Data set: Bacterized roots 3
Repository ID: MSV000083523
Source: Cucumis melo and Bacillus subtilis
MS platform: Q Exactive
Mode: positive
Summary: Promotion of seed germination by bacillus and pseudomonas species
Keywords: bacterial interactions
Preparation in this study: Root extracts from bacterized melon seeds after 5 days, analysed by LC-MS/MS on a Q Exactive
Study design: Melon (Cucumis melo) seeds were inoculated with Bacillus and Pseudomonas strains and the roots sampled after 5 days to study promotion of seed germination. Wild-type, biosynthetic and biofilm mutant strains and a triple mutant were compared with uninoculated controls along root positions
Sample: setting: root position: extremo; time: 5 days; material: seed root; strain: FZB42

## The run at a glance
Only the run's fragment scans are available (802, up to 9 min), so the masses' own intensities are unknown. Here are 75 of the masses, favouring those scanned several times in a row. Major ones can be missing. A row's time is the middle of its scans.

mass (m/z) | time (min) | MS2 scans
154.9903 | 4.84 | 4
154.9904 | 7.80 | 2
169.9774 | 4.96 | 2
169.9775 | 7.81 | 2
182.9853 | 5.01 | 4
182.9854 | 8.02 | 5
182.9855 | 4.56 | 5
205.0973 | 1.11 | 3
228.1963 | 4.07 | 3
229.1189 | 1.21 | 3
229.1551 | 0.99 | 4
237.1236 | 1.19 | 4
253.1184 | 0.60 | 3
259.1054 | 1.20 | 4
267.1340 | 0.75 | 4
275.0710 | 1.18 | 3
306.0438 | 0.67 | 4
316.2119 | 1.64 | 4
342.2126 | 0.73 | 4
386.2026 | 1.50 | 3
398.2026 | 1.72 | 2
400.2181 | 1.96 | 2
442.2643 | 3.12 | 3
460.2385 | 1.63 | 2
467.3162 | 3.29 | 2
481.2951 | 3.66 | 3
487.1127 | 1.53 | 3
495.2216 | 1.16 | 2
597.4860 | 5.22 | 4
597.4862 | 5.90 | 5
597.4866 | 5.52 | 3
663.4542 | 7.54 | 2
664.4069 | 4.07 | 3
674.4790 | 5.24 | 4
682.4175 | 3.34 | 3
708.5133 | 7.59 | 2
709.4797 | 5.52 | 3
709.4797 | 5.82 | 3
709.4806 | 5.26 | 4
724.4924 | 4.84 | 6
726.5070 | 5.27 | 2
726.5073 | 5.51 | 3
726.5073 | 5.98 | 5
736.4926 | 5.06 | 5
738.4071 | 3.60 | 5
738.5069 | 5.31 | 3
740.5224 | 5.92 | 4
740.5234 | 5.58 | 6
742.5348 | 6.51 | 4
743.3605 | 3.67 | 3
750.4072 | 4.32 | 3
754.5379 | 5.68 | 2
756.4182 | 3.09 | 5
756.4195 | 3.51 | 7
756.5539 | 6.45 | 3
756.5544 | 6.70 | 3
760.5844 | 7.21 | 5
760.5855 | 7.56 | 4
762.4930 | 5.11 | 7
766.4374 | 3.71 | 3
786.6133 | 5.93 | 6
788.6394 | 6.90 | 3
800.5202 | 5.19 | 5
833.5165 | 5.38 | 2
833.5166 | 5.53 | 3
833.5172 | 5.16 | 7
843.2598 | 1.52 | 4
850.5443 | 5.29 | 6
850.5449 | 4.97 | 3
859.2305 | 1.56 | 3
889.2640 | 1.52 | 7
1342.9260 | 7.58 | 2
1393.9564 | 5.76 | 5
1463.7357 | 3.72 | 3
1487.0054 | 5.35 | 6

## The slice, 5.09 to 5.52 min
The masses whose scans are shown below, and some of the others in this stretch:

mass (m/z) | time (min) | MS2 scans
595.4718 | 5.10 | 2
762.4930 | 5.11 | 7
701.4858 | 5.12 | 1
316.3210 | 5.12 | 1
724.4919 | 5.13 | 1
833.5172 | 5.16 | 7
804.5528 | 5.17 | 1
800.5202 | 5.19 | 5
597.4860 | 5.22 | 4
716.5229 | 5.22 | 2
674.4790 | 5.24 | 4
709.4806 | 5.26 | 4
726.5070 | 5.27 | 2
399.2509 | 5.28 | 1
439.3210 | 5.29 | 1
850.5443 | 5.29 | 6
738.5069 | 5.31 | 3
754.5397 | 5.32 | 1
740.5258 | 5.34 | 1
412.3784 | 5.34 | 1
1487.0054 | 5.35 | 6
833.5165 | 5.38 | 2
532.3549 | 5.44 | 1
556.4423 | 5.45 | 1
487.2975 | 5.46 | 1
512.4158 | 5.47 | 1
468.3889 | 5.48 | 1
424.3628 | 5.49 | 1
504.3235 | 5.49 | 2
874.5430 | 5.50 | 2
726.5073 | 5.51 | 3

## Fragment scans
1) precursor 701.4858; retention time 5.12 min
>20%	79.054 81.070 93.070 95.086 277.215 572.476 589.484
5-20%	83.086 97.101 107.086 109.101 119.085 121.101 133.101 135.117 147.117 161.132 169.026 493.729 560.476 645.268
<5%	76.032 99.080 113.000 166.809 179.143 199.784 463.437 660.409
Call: Small ions: 161.132 C12H17+, 147.117 C11H15+, 135.117 C10H15+, 133.101 C10H13+, 121.101 C9H13+, 119.085 C9H11+, 109.101 C8H13+, 107.086 C8H11+, 97.101 C7H13+, 95.086 C7H11+, 93.070 C7H9+, 83.086 C6H11+, 81.070 C6H9+, 79.054 C6H7+. Candidate ion formulas, none certain: C37H70N2O8P+ 0.12.

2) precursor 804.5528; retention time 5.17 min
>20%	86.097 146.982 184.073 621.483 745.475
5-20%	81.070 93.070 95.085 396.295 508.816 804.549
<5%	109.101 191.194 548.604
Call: Tentative composition C44H80NNaO8P+. Estimated probability 0.62. Likely class: Glycerophospholipids.
Fragment ions: 81.070 C6H9+ | 86.097 C5H12N+ | 93.070 C7H9+ | 95.085 C7H11+ | 109.101 C8H13+ | 146.982 C2H5NaO4P+ | 745.475 C41H71NaO8P+ (C3H9N lost) | 804.549 C44H80NNaO8P+ precursor

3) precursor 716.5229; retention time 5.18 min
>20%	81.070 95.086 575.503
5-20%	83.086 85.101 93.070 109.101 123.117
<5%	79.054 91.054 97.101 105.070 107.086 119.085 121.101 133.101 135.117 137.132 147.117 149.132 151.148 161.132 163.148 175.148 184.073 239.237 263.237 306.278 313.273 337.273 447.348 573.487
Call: Level 3: PE 34:2 | C39H74NO8P | [M+H]+.
Fragment ions: 79.054 C6H7+ | 81.070 C6H9+ | 83.086 C6H11+ | 85.101 C6H13+ | 93.070 C7H9+ | 95.086 C7H11+ | 97.101 C7H13+ | 109.101 C8H13+ | 121.101 C9H13+ | 123.117 C9H15+ | 306.278 C20H36NO+ | 573.487 C37H65O4+ | 575.503 C37H67O4+ (C2H8NO4P lost)

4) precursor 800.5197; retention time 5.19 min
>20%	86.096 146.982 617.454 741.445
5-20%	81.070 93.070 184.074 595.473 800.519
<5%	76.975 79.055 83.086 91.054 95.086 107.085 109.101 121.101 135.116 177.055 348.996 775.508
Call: Likely formula C44H76NO8P ([M+Na]+, ion C44H76NNaO8P+). Estimated probability 0.95. Likely class: Glycerophospholipids.
Fragment ions: 81.070 C6H9+ | 86.096 C5H12N+ | 93.070 C7H9+ | 95.086 C7H11+ | 146.982 C2H5NaO4P+ | 741.445 C41H67NaO8P+ (C3H9N lost) | 800.519 C44H76NNaO8P+ precursor

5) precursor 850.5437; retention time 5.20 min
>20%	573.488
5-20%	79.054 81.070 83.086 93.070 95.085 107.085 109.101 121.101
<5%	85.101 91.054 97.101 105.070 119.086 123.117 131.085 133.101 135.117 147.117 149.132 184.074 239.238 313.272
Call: [M+NH4]+ of PI 34:3, C43H77O13P (rule-based lipid annotation).
Fragment ions: 79.054 C6H7+ | 81.070 C6H9+ | 83.086 C6H11+ | 85.101 C6H13+ | 93.070 C7H9+ | 95.085 C7H11+ | 107.085 C8H11+ | 109.101 C8H13+ | 121.101 C9H13+ | 573.488 C37H65O4+

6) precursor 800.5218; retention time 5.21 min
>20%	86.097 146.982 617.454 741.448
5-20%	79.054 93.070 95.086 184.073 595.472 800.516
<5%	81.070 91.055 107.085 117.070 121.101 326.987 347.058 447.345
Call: Likely formula C44H76NO8P ([M+Na]+, ion C44H76NNaO8P+). Estimated probability 0.95. Likely class: Glycerophospholipids.
Fragment ions: 79.054 C6H7+ | 81.070 C6H9+ | 86.097 C5H12N+ | 93.070 C7H9+ | 95.086 C7H11+ | 121.101 C9H13+ | 146.982 C2H5NaO4P+ | 741.448 C41H67NaO8P+ (C3H9N lost) | 800.516 C44H76NNaO8P+ precursor

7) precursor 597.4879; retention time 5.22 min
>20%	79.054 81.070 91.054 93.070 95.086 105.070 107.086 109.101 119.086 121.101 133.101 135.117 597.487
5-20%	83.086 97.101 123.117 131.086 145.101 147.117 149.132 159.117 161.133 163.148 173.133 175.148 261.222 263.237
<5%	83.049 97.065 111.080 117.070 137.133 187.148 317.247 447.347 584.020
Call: Composition C39H65O4+; not identified further. Estimated probability 1.00. Likely class: Glycerolipids.
Fragment ions: 79.054 C6H7+ | 81.070 C6H9+ | 83.086 C6H11+ | 91.054 C7H7+ | 93.070 C7H9+ | 95.086 C7H11+ | 97.101 C7H13+ | 105.070 C8H9+ | 107.086 C8H11+ | 109.101 C8H13+ | 119.086 C9H11+ | 121.101 C9H13+ | 123.117 C9H15+ | 131.086 C10H11+ | 133.101 C10H13+ | 135.117 C10H15+ | 145.101 C11H13+ | 147.117 C11H15+ | 149.132 C11H17+ | 159.117 C12H15+ | 161.133 C12H17+ | 163.148 C12H19+ | 173.133 C13H17+ | 175.148 C13H19+ | 261.222 C18H29O+ | 263.237 C18H31O+ | 597.487 C39H65O4+ precursor

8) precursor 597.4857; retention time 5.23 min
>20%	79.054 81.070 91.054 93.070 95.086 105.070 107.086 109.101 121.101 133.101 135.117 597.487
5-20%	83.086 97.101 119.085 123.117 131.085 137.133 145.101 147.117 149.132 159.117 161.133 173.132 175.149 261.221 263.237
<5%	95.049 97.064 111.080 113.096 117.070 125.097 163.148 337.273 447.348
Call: Composition C39H65O4+; not identified further. Estimated probability 1.00. Likely class: Glycerolipids.
Fragment ions: 79.054 C6H7+ | 81.070 C6H9+ | 83.086 C6H11+ | 91.054 C7H7+ | 93.070 C7H9+ | 95.086 C7H11+ | 97.101 C7H13+ | 105.070 C8H9+ | 107.086 C8H11+ | 109.101 C8H13+ | 119.085 C9H11+ | 121.101 C9H13+ | 123.117 C9H15+ | 131.085 C10H11+ | 133.101 C10H13+ | 135.117 C10H15+ | 137.133 C10H17+ | 145.101 C11H13+ | 147.117 C11H15+ | 149.132 C11H17+ | 159.117 C12H15+ | 161.133 C12H17+ | 173.132 C13H17+ | 175.149 C13H19+ | 261.221 C18H29O+ | 263.237 C18H31O+ | 597.487 C39H65O4+ precursor

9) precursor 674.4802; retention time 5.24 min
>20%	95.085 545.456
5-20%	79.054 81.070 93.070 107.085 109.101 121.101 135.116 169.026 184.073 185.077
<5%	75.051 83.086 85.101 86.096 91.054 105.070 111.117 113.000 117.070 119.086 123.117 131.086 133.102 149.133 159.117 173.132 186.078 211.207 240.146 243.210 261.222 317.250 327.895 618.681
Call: Small ions: 135.116 C10H15+, 121.101 C9H13+, 109.101 C8H13+, 107.085 C8H11+, 95.085 C7H11+, 93.070 C7H9+, 81.070 C6H9+, 79.054 C6H7+.

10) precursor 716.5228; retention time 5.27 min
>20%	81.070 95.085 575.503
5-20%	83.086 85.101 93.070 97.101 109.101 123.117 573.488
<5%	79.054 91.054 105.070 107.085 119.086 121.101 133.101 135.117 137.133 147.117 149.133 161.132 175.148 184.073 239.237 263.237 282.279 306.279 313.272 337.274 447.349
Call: Fragments are those of a phosphatidylethanolamine. Mass fits PE 34:2, C39H74NO8P, as [M+H]+.
Fragment ions: 79.054 C6H7+ | 81.070 C6H9+ | 83.086 C6H11+ | 85.101 C6H13+ | 93.070 C7H9+ | 95.085 C7H11+ | 97.101 C7H13+ | 107.085 C8H11+ | 109.101 C8H13+ | 121.101 C9H13+ | 123.117 C9H15+ | 135.117 C10H15+ | 573.488 C37H65O4+ | 575.503 C37H67O4+ (C2H8NO4P lost)

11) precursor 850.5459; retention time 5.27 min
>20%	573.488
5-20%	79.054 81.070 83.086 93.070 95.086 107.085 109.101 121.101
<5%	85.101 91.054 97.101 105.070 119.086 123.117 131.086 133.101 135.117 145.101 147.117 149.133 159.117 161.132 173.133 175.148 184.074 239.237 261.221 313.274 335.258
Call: Fragments are those of a phosphatidylinositol. Mass fits PI 34:3, C43H77O13P, as [M+NH4]+.
Fragment ions: 79.054 C6H7+ | 81.070 C6H9+ | 83.086 C6H11+ | 85.101 C6H13+ | 93.070 C7H9+ | 95.086 C7H11+ | 107.085 C8H11+ | 109.101 C8H13+ | 121.101 C9H13+ | 135.117 C10H15+ | 573.488 C37H65O4+

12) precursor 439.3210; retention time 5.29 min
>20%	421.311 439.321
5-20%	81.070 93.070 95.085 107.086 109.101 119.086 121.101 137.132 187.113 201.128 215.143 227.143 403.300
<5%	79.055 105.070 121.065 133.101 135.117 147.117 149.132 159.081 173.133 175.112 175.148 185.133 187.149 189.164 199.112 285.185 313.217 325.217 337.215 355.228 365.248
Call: Composition C29H43O3+; not identified further. Estimated probability 1.00.
Fragment ions: 79.055 C6H7+ | 81.070 C6H9+ | 93.070 C7H9+ | 95.085 C7H11+ | 105.070 C8H9+ | 107.086 C8H11+ | 109.101 C8H13+ | 119.086 C9H11+ | 121.065 C8H9O+ | 121.101 C9H13+ | 133.101 C10H13+ | 135.117 C10H15+ | 137.132 C10H17+ | 147.117 C11H15+ | 149.132 C11H17+ | 159.081 C11H11O+ | 173.133 C13H17+ | 175.112 C12H15O+ | 175.148 C13H19+ | 185.133 C14H17+ | 187.149 C14H19+ | 189.164 C14H21+ | 199.112 C14H15O+ | 201.128 C14H17O+ | 215.143 C15H19O+ | 227.143 C16H19O+ | 285.185 C19H25O2+ (C10H18O lost) | 313.217 C21H29O2+ (C8H14O lost) | 325.217 C22H29O2+ (C7H14O lost) | 337.215 C23H29O2+ (C6H14O lost) | 355.228 C23H31O3+ (C6H12 lost) | 365.248 C25H33O2+ (C4H10O lost) | 403.300 C29H39O+ (2 H2O lost) | 421.311 C29H41O2+ (H2O lost) | 439.321 C29H43O3+ precursor

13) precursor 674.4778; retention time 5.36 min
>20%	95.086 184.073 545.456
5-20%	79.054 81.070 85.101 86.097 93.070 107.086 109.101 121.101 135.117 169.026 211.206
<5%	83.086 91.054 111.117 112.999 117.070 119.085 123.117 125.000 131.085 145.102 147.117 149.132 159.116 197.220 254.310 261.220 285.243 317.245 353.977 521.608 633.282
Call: Level 4: C36H69NO8P+.
Fragment ions: 79.054 C6H7+ | 81.070 C6H9+ | 85.101 C6H13+ | 86.097 C5H12N+ | 93.070 C7H9+ | 95.086 C7H11+ | 107.086 C8H11+ | 109.101 C8H13+ | 121.101 C9H13+ | 135.117 C10H15+ | 169.026 C4H10O5P+ | 184.073 C5H15NO4P+ | 211.206 C14H27O+ | 545.456 C35H61O4+

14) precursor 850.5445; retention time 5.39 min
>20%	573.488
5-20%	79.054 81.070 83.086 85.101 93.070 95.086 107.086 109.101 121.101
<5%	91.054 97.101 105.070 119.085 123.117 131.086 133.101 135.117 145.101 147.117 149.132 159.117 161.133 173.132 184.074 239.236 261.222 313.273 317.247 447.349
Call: phosphatidylinositol; PI 34:3; C43H77O13P; [M+NH4]+.
Fragment ions: 79.054 C6H7+ | 81.070 C6H9+ | 83.086 C6H11+ | 85.101 C6H13+ | 93.070 C7H9+ | 95.086 C7H11+ | 107.086 C8H11+ | 109.101 C8H13+ | 121.101 C9H13+ | 135.117 C10H15+ | 573.488 C37H65O4+

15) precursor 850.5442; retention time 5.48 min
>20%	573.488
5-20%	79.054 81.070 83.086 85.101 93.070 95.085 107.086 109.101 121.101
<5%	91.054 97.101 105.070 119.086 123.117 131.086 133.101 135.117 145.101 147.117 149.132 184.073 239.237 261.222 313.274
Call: Level 3: PI 34:3 | C43H77O13P | [M+NH4]+.
Fragment ions: 79.054 C6H7+ | 81.070 C6H9+ | 83.086 C6H11+ | 85.101 C6H13+ | 93.070 C7H9+ | 95.085 C7H11+ | 107.086 C8H11+ | 109.101 C8H13+ | 121.101 C9H13+ | 135.117 C10H15+ | 573.488 C37H65O4+

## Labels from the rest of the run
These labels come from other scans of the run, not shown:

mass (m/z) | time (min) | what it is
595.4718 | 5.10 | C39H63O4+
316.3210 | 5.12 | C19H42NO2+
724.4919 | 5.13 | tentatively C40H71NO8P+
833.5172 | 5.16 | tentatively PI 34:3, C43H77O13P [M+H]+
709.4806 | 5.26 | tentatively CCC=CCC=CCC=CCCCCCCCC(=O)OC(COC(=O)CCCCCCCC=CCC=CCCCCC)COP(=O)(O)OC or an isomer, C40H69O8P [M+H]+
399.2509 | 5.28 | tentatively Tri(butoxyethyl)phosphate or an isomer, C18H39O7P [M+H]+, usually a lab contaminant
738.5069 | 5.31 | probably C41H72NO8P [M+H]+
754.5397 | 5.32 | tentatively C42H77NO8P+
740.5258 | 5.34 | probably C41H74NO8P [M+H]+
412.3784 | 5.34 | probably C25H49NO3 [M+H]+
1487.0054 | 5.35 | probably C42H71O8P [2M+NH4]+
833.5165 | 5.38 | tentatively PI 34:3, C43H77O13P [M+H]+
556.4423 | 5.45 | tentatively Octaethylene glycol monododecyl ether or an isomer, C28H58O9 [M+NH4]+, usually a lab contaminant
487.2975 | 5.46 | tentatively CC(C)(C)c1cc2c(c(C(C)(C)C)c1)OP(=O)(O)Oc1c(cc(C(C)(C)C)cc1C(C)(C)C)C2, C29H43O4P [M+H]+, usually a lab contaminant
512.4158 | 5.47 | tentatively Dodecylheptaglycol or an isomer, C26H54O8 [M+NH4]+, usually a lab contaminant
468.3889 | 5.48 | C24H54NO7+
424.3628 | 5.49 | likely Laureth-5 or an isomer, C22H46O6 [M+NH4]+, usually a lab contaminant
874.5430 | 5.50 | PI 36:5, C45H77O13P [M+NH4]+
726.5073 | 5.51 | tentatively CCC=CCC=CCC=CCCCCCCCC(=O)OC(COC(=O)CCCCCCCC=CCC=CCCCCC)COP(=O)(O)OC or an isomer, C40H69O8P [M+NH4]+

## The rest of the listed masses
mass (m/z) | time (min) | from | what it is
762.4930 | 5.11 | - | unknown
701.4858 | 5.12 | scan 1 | unknown
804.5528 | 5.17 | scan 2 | tentatively C44H80NNaO8P+
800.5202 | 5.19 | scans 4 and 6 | probably C44H76NO8P [M+Na]+
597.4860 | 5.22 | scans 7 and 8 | C39H65O4+
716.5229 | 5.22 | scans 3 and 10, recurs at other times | PE 34:2, C39H74NO8P [M+H]+ (perhaps background, or a peak's tail)
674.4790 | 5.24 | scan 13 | C36H69NO8P+
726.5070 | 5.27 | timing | probably [M+NH4]+ of the molecule that gives 709.4806 (C40H69O8P)
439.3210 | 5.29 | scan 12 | C29H43O3+
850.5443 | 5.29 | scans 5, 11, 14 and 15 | PI 34:3, C43H77O13P [M+NH4]+
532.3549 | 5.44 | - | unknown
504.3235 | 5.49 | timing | probably [M+NH4]+ of the molecule that gives 487.2975 (C29H43O4P), usually a lab contaminant

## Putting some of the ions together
- At 5.26 min, 2 masses probably come from one molecule, tentatively CCC=CCC=CCC=CCCCCCCCC(=O)OC(COC(=O)CCCCCCCC=CCC=CCCCCC)COP(=O)(O)OC or an isomer (C40H69O8P): 709.4806 [M+H]+ and 726.5070 [M+NH4]+.
- At 5.46 min, 2 masses probably come from one molecule, tentatively CC(C)(C)c1cc2c(c(C(C)(C)C)c1)OP(=O)(O)Oc1c(cc(C(C)(C)C)cc1C(C)(C)C)C2 (C29H43O4P), usually a lab contaminant: 487.2975 [M+H]+ and 504.3235 [M+NH4]+.